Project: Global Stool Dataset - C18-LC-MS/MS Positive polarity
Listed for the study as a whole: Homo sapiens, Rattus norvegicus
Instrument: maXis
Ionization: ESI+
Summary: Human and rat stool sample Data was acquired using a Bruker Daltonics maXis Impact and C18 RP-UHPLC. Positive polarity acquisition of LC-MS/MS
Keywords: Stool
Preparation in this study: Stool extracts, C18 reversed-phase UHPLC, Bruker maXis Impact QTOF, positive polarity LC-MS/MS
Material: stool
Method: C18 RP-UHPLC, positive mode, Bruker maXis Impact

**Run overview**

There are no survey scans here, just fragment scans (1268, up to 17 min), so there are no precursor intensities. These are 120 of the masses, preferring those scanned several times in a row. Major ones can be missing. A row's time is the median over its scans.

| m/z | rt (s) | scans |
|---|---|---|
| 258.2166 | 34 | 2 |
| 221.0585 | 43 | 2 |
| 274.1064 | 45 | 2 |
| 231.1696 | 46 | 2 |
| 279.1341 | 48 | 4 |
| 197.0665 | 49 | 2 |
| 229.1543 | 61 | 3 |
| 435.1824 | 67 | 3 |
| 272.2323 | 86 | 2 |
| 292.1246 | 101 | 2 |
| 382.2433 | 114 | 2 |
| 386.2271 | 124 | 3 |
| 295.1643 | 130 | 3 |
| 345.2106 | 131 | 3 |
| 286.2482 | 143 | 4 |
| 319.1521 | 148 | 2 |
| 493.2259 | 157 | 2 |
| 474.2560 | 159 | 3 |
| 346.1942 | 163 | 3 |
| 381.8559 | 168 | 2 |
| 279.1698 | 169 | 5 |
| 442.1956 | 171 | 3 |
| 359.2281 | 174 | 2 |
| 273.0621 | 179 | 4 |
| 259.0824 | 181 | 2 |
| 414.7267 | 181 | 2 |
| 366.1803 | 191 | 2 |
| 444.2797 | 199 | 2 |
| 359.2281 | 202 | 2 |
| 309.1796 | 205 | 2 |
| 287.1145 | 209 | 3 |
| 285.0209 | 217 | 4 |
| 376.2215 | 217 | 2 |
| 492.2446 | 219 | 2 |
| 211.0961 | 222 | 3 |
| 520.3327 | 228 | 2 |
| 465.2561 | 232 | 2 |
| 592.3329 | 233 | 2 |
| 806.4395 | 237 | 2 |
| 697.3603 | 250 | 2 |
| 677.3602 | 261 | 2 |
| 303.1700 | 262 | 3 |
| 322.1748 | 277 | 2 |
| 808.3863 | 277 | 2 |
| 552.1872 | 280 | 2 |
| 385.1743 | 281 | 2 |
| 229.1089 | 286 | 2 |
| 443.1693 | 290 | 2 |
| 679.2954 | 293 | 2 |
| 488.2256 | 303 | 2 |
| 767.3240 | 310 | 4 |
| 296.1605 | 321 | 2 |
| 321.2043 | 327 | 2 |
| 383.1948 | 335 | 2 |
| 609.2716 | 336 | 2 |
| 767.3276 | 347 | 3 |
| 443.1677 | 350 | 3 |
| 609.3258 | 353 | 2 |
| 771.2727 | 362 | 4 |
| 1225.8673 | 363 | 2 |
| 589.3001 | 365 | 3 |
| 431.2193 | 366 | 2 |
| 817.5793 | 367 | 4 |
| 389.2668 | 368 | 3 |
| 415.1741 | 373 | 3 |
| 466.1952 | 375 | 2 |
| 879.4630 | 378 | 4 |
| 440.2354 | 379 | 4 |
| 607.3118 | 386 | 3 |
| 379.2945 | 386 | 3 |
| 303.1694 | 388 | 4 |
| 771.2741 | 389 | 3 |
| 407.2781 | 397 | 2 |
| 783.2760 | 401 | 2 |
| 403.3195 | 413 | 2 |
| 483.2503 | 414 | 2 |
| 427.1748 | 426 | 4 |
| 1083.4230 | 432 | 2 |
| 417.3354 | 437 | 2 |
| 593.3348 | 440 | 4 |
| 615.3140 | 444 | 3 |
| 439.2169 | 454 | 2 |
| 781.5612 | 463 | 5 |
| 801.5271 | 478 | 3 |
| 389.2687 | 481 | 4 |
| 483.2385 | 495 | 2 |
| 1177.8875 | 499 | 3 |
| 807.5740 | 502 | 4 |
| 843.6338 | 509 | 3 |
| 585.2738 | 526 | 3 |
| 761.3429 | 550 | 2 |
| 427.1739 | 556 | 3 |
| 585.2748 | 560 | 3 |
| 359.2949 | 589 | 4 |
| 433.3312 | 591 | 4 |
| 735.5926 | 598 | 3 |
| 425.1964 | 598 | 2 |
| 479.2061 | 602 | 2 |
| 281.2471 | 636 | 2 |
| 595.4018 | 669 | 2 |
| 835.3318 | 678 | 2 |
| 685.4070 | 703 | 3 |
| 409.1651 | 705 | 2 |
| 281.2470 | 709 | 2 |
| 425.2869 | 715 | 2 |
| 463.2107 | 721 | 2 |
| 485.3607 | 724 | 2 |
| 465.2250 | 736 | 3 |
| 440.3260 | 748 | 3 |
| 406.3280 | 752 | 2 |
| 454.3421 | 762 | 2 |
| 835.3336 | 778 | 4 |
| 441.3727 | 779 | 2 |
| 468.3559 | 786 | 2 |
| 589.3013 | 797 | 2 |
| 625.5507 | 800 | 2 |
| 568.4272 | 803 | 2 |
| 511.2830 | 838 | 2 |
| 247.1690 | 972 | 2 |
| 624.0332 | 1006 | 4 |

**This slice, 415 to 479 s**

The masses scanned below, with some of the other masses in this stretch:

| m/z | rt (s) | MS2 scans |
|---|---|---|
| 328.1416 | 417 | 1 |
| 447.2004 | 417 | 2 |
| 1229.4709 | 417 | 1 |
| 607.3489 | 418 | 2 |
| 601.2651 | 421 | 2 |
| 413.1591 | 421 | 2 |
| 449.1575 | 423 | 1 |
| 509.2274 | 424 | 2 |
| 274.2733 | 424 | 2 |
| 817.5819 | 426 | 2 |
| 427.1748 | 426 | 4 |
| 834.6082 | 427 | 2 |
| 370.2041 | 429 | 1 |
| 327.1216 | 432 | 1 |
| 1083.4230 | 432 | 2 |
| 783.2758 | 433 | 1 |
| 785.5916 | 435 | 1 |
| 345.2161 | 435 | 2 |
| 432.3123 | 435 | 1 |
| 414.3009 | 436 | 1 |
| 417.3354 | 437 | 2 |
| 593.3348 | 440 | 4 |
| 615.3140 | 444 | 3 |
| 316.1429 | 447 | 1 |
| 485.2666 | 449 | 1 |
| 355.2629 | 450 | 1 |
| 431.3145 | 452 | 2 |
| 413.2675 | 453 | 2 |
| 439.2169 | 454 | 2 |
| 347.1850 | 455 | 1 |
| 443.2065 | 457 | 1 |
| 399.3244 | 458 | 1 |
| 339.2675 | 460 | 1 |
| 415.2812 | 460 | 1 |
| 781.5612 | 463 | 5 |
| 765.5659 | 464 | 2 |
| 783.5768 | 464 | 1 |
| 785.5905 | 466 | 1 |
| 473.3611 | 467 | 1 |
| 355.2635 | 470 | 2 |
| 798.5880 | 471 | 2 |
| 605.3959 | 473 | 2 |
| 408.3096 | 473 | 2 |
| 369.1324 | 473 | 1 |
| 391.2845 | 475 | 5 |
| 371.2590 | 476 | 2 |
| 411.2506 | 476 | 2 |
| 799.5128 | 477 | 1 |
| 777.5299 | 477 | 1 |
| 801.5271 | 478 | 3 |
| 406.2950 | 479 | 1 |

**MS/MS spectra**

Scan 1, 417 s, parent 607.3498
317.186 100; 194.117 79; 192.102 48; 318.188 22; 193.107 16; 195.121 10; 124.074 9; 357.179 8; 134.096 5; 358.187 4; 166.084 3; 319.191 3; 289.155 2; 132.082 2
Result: Ion formula probably C34H47N4O6+.
Chance of each structure for C34H46N4O6 [M+H]+: 0.12 CCC1=C(C)C(Cc2[nH]c(C(C)c3[nH]c(CC4NC(=O)C(C)=C4CC)c(C)c3CCC(=O)O)c(CCC(=O)O)c2C)NC1=O (in silico); 0.88 not listed
Peak formulas, by exact mass: 357.179 C20H25N2O4+; 317.186 C18H25N2O3+; 194.117 C11H16NO2+; 192.102 C11H14NO2+; 134.096 C9H12N+

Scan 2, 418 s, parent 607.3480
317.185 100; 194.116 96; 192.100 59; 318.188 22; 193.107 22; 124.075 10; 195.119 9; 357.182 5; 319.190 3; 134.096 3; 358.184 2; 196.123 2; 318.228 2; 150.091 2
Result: Ion formula probably C34H47N4O6+.
Chance of each structure for C34H46N4O6 [M+H]+: 0.12 CCC1=C(C)C(Cc2[nH]c(C(C)c3[nH]c(CC4NC(=O)C(C)=C4CC)c(C)c3CCC(=O)O)c(CCC(=O)O)c2C)NC1=O (in silico); 0.88 not listed
Peak formulas, by exact mass: 357.182 C25H25O2+; 317.185 C18H25N2O3+; 194.116 C11H16NO2+; 192.100 C11H14NO2+; 124.075 C7H10NO+

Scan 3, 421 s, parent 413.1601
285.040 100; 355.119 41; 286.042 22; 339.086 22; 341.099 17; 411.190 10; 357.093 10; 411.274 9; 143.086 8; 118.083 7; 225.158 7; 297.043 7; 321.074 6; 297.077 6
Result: Ion formula probably C23H25O7+. Class: Benzopyrans.
Peak formulas, by exact mass: 357.093 C19H17O7+; 341.099 C19H17O6+; 339.086 C19H15O6+; 285.040 C15H9O6+; 143.086 C11H11+

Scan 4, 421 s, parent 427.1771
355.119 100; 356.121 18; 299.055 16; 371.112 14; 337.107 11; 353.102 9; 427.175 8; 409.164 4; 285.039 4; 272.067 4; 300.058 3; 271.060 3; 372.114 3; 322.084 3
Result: Composition C24H27O7+; not identified further.

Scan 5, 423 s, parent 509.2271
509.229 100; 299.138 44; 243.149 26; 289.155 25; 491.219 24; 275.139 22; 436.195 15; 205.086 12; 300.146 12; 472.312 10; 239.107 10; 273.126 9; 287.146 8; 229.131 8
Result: Candidate ion formulas, none certain: C28H33N2O7+, score 0.40.

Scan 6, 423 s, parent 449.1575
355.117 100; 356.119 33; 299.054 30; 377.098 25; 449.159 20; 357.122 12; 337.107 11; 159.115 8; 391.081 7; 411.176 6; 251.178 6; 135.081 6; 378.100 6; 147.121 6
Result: Ion formula probably C24H26NaO7+. Another ion of the same compound would help confirm this.
Peak formulas, by exact mass: 449.159 precursor; 355.117 C20H19O6+; 337.107 C20H17O5+; 299.054 C16H11O6+; 159.115 C12H15+; 135.081 C9H11O+

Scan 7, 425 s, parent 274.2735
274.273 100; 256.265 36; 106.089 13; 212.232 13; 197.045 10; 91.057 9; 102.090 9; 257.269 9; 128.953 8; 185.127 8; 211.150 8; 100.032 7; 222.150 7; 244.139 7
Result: Ion formula probably C16H36NO2+.

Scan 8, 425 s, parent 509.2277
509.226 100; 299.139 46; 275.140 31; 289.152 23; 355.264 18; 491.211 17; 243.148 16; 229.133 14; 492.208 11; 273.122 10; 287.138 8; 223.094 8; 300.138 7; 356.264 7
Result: Unknown.

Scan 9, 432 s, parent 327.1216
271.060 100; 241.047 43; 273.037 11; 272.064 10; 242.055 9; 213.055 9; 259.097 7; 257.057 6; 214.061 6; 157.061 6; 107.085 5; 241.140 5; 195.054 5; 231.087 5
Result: Ion formula probably C19H19O5+.
Chance of each structure for C19H18O5 [M+H]+: 0.14 1,7-Dihydroxy-3-methoxy-2-prenylxanthone, COc1cc2oc3ccc(O)cc3c(=O)c2c(O)c1CC=C(C)C; 0.05 Cudraxanthone, COc1cc2oc3c(O)cccc3c(=O)c2c(O)c1CC=C(C)C; 0.81 not listed
Peak formulas, by exact mass: 271.060 C15H11O5+; 259.097 C15H15O4+; 241.047 C14H9O4+; 213.055 C13H9O3+; 107.085 C8H11+

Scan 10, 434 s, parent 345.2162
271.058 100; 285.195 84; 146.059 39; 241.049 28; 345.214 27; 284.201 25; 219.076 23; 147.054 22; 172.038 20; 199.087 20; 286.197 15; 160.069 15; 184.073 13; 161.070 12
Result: C20H29N2O3+; most likely C20H28N2O3 as [M+H]+. No structure assigned. This scan alone may not settle the call.
Peak formulas, by exact mass: 345.214 precursor; 285.195 C18H25N2O+; 284.201 C19H26NO+; 219.076 C11H11N2O3+; 172.038 C10H6NO2+; 161.070 C9H9N2O+; 147.054 C8H7N2O+; 146.059 C9H8NO+

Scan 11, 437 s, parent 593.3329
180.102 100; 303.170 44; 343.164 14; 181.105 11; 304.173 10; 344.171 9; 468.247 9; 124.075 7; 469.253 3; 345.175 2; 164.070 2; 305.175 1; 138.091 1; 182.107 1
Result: [M+H]+ of C33H44N4O6; best candidate, uncertain: Urobilinogen, CCC1=C(C)C(Cc2[nH]c(Cc3[nH]c(CC4NC(=O)C(C)=C4CC)c(C)c3CCC(=O)O)c(CCC(=O)O)c2C)NC1=O. Class: Tetrapyrroles and derivatives.
Chance of each structure for C33H44N4O6 [M+H]+: 0.69 Urobilinogen, CCC1=C(C)C(Cc2[nH]c(Cc3[nH]c(CC4NC(=O)C(C)=C4CC)c(C)c3CCC(=O)O)c(CCC(=O)O)c2C)NC1=O; 0.06 CCC1=C(C)C(Cc2[nH]c(Cc3[nH]c(CC4NC(=O)C(CC)=C4C)c(C)c3CCC(=O)O)c(CCC(=O)O)c2C)NC1=O; 0.25 not listed
Peak formulas, by exact mass: 468.247 C26H34N3O5+; 343.164 C19H23N2O4+; 303.170 C17H23N2O3+; 180.102 C10H14NO2+; 124.075 C7H10NO+

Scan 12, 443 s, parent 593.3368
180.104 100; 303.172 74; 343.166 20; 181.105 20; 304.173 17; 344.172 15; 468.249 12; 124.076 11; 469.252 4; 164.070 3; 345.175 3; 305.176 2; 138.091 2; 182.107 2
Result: Composition C33H45N4O6+; not identified further.

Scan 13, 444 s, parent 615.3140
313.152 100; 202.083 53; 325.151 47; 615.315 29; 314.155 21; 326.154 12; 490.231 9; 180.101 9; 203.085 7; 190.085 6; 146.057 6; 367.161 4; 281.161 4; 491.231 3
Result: Comes out with scan 11, and the two masses fit one molecule, C33H44N4O6, as [M+H]+ there and [M+Na]+ here. Likely Urobilinogen, CCC1=C(C)C(Cc2[nH]c(Cc3[nH]c(CC4NC(=O)C(C)=C4CC)c(C)c3CCC(=O)O)c(CCC(=O)O)c2C)NC1=O (C33H44N4O6, [M+Na]+). Class: Tetrapyrroles and derivatives.
Chance of each structure for C33H44N4O6 [M+Na]+: 0.72 Urobilinogen, CCC1=C(C)C(Cc2[nH]c(Cc3[nH]c(CC4NC(=O)C(C)=C4CC)c(C)c3CCC(=O)O)c(CCC(=O)O)c2C)NC1=O; 0.08 CCC1=C(C)C(Cc2[nH]c(Cc3[nH]c(CC4NC(=O)C(CC)=C4C)c(C)c3CCC(=O)O)c(CCC(=O)O)c2C)NC1=O; 0.20 not listed
Peak formulas, by exact mass: 615.315 precursor; 202.083 C10H13NNaO2+; 190.085 C11H12NO2+; 180.101 C10H14NO2+; 146.057 C7H9NNaO+

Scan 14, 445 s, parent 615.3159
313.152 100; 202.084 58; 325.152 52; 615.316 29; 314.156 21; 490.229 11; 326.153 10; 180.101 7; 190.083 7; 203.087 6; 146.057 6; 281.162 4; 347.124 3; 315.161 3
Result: Appears at about the same time as scan 11, and together they fit one molecule, C33H44N4O6, as [M+H]+ there and [M+Na]+ here. Likely Urobilinogen, CCC1=C(C)C(Cc2[nH]c(Cc3[nH]c(CC4NC(=O)C(C)=C4CC)c(C)c3CCC(=O)O)c(CCC(=O)O)c2C)NC1=O (C33H44N4O6, [M+Na]+). Class: Tetrapyrroles and derivatives.
Chance of each structure for C33H44N4O6 [M+Na]+: 0.72 Urobilinogen, CCC1=C(C)C(Cc2[nH]c(Cc3[nH]c(CC4NC(=O)C(C)=C4CC)c(C)c3CCC(=O)O)c(CCC(=O)O)c2C)NC1=O; 0.08 CCC1=C(C)C(Cc2[nH]c(Cc3[nH]c(CC4NC(=O)C(CC)=C4C)c(C)c3CCC(=O)O)c(CCC(=O)O)c2C)NC1=O; 0.20 not listed
Peak formulas, by exact mass: 615.316 precursor; 202.084 C10H13NNaO2+; 180.101 C10H14NO2+; 146.057 C7H9NNaO+

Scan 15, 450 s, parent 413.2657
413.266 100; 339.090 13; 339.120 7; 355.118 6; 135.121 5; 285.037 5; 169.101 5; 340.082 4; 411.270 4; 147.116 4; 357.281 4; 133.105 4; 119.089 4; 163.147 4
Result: Composition C24H38NaO4+; not identified further. This scan alone may not settle the call.

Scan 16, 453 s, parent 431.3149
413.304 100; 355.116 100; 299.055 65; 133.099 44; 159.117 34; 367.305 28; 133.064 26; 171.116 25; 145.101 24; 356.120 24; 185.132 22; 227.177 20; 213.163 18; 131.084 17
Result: Composition C27H43O4+; not identified further.

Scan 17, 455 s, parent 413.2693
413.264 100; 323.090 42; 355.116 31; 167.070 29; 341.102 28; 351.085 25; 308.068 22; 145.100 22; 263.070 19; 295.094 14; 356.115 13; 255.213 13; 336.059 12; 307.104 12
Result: Small ions: 145.100 C11H13+.

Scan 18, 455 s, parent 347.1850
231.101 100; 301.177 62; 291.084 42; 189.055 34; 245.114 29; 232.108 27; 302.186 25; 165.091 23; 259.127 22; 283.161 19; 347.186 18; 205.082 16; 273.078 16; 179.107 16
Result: C20H27O5+; most likely C20H26O5 as [M+H]+. No structure assigned.
Peak formulas, by exact mass: 347.186 precursor; 302.186 C19H26O3+•; 301.177 C19H25O3+; 231.101 C14H15O3+; 189.055 C11H9O3+; 179.107 C11H15O2+; 165.091 C10H13O2+

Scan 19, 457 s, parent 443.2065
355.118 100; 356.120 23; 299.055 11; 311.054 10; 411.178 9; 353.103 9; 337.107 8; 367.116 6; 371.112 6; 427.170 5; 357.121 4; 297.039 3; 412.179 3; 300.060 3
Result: Ion formula probably C25H31O7+. Class: Benzopyrans.
Peak formulas, by exact mass: 427.170 C24H27O7+; 411.178 C24H27O6+; 371.112 C20H19O7+; 355.118 C20H19O6+; 299.055 C16H11O6+

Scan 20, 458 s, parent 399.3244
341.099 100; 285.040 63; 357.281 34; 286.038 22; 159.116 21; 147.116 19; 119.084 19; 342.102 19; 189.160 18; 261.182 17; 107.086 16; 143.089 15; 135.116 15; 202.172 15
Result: Ion formula probably C27H43O2+. Much of the strong signal is not assigned to this ion.

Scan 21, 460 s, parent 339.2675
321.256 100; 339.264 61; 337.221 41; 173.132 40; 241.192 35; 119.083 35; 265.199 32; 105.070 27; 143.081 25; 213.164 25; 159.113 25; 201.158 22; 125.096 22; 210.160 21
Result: Ion formula probably C24H35O+. Much of the strong signal is not assigned to this ion.

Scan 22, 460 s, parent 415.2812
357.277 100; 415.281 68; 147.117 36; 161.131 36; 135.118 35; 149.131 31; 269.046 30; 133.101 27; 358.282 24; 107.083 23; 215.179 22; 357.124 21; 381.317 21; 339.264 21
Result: Likely ChenoDeoxyCholic acid, CC(CCC(=O)O)C1CCC2C3C(O)CC4CC(O)CCC4(C)C3CCC12C or a close isomer (C24H40O4, [M+Na]+). Class: Steroids and steroid derivatives.
Peak formulas, by exact mass: 415.281 precursor; 215.179 C16H23+; 161.131 C12H17+; 149.131 C11H17+; 147.117 C11H15+; 133.101 C10H13+

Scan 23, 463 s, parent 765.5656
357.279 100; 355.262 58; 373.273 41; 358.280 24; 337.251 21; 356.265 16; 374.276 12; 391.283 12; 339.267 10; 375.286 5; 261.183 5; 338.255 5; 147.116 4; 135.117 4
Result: Ion formula probably C48H77O7+.
Peak formulas, by exact mass: 391.283 C24H39O4+; 375.286 C24H39O3+; 373.273 C24H37O3+; 357.279 C24H37O2+; 355.262 C24H35O2+; 339.267 C24H35O+; 337.251 C24H33O+; 261.183 C17H25O2+; 147.116 C11H15+

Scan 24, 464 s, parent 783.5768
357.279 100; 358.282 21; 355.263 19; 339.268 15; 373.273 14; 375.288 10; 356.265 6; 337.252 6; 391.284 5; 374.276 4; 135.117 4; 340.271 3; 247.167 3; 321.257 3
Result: Tentatively CC(CCC(=O)O)C1CCC2C3C(O)CC4CC(OC(=O)CCC(C)C5CCC6C7C(O)CC8CC(O)CCC8(C)C7CC(O)C56C)CCC4(C)C3CCC12C or a related isomer (C48H78O8, [M+H]+).
Chance of each structure for C48H78O8 [M+H]+: 0.26 CC(CCC(=O)O)C1CCC2C3C(O)CC4CC(OC(=O)CCC(C)C5CCC6C7C(O)CC8CC(O)CCC8(C)C7CC(O)C56C)CCC4(C)C3CCC12C; 0.10 CC(CCC(=O)OC1CCC2(C)C(C1)CC(O)C1C2CC(O)C2(C)C(C(C)CCC(=O)O)CCC12)C1CCC2C3CCC4CC(O)CCC4(C)C3CC(O)C12C; 0.07 CC(CCC(=O)OC1CCC2(C)C(C1)CC(O)C1C2CC(O)C2(C)C(C(C)CCC(=O)O)CCC12)C1CCC2C3C(O)CC4CC(O)CCC4(C)C3CCC12C; 0.57 not listed
Peak formulas, by exact mass: 391.284 C24H39O4+; 375.288 C24H39O3+; 373.273 C24H37O3+; 357.279 C24H37O2+; 355.263 C24H35O2+; 339.268 C24H35O+; 337.252 C24H33O+

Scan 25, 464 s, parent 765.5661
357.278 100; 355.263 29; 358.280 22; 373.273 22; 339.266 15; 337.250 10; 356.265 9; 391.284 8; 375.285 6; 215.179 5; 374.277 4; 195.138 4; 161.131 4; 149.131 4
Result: Elutes with scan 24, and together they fit one molecule, C48H78O8, as [M+H]+ there and [M+H-H2O]+ here. The ion is then C48H77O7+.
Peak formulas, by exact mass: 391.284 C24H39O4+; 375.285 C24H39O3+; 373.273 C24H37O3+; 357.278 C24H37O2+; 355.263 C24H35O2+; 339.266 C24H35O+; 337.250 C24H33O+; 215.179 C16H23+

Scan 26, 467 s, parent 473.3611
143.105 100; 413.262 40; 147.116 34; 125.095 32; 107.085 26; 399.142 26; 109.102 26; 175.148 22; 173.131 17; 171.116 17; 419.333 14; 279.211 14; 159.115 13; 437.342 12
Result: Composition C30H49O4+; not identified further.
Peak formulas, by exact mass: 437.342 C30H45O2+; 175.148 C13H19+; 173.131 C13H17+; 171.116 C13H15+; 159.115 C12H15+; 147.116 C11H15+; 143.105 C8H15O2+; 125.095 C8H13O+; 107.085 C8H11+

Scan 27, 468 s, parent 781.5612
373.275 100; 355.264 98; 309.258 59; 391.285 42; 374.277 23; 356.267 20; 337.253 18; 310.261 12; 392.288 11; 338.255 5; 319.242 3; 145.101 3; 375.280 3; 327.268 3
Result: Composition C48H77O8+; not identified further. This scan alone may not settle the call.

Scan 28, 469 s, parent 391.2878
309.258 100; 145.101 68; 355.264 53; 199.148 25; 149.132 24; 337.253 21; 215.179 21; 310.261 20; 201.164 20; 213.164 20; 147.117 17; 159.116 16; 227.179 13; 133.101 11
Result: Losses from the precursor: 2 H2O to 355.264. Small ions: 159.116 C12H15+, 149.132 C11H17+, 147.117 C11H15+, 145.101 C11H13+, 133.101 C10H13+. Candidate ion formulas, none certain: C21H43O4S+, score 0.42.

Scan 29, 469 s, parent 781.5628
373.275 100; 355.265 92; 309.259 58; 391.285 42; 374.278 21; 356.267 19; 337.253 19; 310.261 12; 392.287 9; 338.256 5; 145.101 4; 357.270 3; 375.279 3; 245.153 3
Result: Composition C48H77O8+; not identified further. This scan alone may not settle the call.

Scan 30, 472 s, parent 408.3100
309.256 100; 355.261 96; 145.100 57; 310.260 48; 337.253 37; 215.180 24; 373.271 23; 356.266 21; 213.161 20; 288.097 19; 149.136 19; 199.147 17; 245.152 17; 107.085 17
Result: [M+NH4]+ of C24H38O4; best candidate, uncertain: 12-Ketolithocholic acid, CC(CCC(=O)O)C1CCC2C3CCC4CC(O)CCC4(C)C3CC(=O)C12C. Class: Steroids and steroid derivatives.
Chance of each structure for C24H38O4 [M+NH4]+: 0.55 12-Ketolithocholic acid, CC(CCC(=O)O)C1CCC2C3CCC4CC(O)CCC4(C)C3CC(=O)C12C; 0.07 7beta-Hydroxy-12-oxo-5beta-cholan-24-oic Acid, CC(CCC(=O)O)C1CCC2C3C(O)CC4CCCCC4(C)C3CC(=O)C12C; 0.06 3a,7k-chenodeoxy-cholic-acid, CC(CCC(=O)O)C1CCC2C3C(=O)CC4CC(O)CCC4(C)C3CCC12C; 0.32 not listed
Peak formulas, by exact mass: 373.271 C24H37O3+; 355.261 C24H35O2+; 337.253 C24H33O+; 309.256 C23H33+; 215.180 C16H23+; 213.161 C16H21+; 199.147 C15H19+; 145.100 C11H13+; 107.085 C8H11+

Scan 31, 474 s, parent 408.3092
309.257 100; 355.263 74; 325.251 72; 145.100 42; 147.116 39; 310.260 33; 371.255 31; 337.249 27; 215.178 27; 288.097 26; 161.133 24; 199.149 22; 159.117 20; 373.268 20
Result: Likely 12-Ketolithocholic acid, CC(CCC(=O)O)C1CCC2C3CCC4CC(O)CCC4(C)C3CC(=O)C12C or a close isomer (C24H38O4, [M+NH4]+).
Chance of each structure for C24H38O4 [M+NH4]+: 0.39 12-Ketolithocholic acid, CC(CCC(=O)O)C1CCC2C3CCC4CC(O)CCC4(C)C3CC(=O)C12C; 0.08 7alpha-hydroxy-3-oxo-5beta-cholan-24-oate, CC(CCC(=O)O)C1CCC2C3C(O)CC4CC(=O)CCC4(C)C3CCC12C; 0.05 7beta-Hydroxy-12-oxo-5beta-cholan-24-oic Acid, CC(CCC(=O)O)C1CCC2C3C(O)CC4CCCCC4(C)C3CC(=O)C12C; 0.03 CC(CCC(=O)O)C1CCC2C3CC(=O)C4CC(O)CCC4(C)C3CCC12C; 0.45 not listed
Peak formulas, by exact mass: 355.263 C24H35O2+; 337.249 C24H33O+; 325.251 C23H33O+; 309.257 C23H33+; 215.178 C16H23+; 159.117 C12H15+; 147.116 C11H15+; 145.100 C11H13+

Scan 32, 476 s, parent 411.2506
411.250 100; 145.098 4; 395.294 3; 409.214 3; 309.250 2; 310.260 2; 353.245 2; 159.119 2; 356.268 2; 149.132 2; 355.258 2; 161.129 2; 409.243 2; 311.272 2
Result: Ion formula probably C24H36NaO4+. This scan alone may not settle the call.

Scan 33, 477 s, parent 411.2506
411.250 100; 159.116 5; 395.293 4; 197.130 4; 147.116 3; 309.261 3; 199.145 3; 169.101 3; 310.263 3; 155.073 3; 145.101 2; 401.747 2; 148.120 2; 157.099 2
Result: Ion formula probably C24H36NaO4+. This scan alone may not settle the call.
Peak formulas, by exact mass: 411.250 precursor; 169.101 C13H13+; 159.116 C12H15+; 157.099 C12H13+; 147.116 C11H15+; 145.101 C11H13+

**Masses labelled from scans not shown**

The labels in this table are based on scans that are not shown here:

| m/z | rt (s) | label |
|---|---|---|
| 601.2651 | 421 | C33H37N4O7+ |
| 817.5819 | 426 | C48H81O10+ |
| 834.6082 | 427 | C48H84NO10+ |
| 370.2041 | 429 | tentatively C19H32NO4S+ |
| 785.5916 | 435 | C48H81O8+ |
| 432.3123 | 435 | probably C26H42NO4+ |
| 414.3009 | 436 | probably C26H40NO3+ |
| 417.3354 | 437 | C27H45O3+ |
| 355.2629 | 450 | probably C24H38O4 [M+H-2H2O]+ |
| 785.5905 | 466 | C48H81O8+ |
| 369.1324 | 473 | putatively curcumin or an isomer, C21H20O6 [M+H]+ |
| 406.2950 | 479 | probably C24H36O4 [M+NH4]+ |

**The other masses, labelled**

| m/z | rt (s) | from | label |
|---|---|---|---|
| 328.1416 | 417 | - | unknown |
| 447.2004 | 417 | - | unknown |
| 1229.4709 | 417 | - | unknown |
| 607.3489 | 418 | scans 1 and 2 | tentatively C34H47N4O6+ |
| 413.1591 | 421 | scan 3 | tentatively C23H25O7+ |
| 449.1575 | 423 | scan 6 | tentatively C24H26NaO7+ |
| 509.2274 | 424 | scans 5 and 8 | unknown |
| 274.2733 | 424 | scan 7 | tentatively C16H36NO2+ |
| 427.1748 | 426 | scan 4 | probably C24H27O7+ |
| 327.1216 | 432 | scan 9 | tentatively C19H19O5+ |
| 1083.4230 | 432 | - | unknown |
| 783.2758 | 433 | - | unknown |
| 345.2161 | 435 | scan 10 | probably C20H28N2O3 [M+H]+ |
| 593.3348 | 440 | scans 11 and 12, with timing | probably [M+H]+ of the molecule that gives 615.3140 (likely Urobilinogen) |
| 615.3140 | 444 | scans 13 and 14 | likely Urobilinogen, C33H44N4O6 [M+Na]+ |
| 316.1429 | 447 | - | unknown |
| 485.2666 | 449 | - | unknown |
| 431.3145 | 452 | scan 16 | probably C27H43O4+ |
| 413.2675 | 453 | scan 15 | probably C24H38NaO4+ |
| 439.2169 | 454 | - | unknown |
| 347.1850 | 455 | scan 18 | probably C20H26O5 [M+H]+ |
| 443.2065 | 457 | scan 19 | tentatively C25H31O7+ |
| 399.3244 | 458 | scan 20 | tentatively C27H43O2+ (the spectrum may be mixed) |
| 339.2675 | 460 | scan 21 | tentatively C24H35O+ (the spectrum may be mixed) |
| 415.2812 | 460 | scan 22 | likely ChenoDeoxyCholic acid or an isomer, C24H40O4 [M+Na]+ |
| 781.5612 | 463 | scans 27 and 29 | probably C48H77O8+ |
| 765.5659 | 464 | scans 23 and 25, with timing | probably [M+H-H2O]+ of the molecule that gives 783.5768 (C48H78O8) |
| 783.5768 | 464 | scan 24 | tentatively CC(CCC(=O)O)C1CCC2C3C(O)CC4CC(OC(=O)CCC(C)C5CCC6C7C(O)CC8CC(O)CCC8(C)C7CC(O)C56C)CCC4(C)C3CCC12C or an isomer, C48H78O8 [M+H]+ |
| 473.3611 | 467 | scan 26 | C30H49O4+ |
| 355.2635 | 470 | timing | probably [M+H-2H2O]+ of the molecule that gives 408.3096 (likely 12-Ketolithocholic acid or an isomer) |
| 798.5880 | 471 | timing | probably [2M+NH4]+ of the molecule that gives 408.3096 (likely 12-Ketolithocholic acid or an isomer) |
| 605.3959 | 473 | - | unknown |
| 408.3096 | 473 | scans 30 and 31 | likely 12-Ketolithocholic acid or an isomer, C24H38O4 [M+NH4]+ |
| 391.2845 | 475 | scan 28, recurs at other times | unknown (perhaps background, or a peak's tail) |
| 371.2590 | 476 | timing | probably [M+H-H2O]+ of the molecule that gives 406.2950 (C24H36O4) |
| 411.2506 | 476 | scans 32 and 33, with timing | probably [M+Na]+ of the molecule that gives 406.2950 (C24H36O4) |
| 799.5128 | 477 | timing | probably [2M+Na]+ of the molecule that gives 406.2950 (C24H36O4) |
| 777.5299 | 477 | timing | probably [2M+H]+ of the molecule that gives 406.2950 (C24H36O4) |
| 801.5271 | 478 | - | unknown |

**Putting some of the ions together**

- At 444 s, 2 masses probably come from one molecule, likely Urobilinogen (C33H44N4O6): 615.3140 [M+Na]+ and 593.3348 [M+H]+.
- At 464 s, 2 masses probably come from one molecule, tentatively CC(CCC(=O)O)C1CCC2C3C(O)CC4CC(OC(=O)CCC(C)C5CCC6C7C(O)CC8CC(O)CCC8(C)C7CC(O)C56C)CCC4(C)C3CCC12C or an isomer (C48H78O8): 783.5768 [M+H]+ and 765.5659 [M+H-H2O]+.
- At 473 s, 3 masses probably come from one molecule, likely 12-Ketolithocholic acid or an isomer (C24H38O4): 408.3096 [M+NH4]+, 355.2635 [M+H-2H2O]+ and 798.5880 [2M+NH4]+.
- At 479 s, 5 masses probably come from one molecule, C24H36O4: 406.2950 [M+NH4]+, 411.2506 [M+Na]+, 371.2590 [M+H-H2O]+, 777.5299 [2M+H]+ and 799.5128 [2M+Na]+.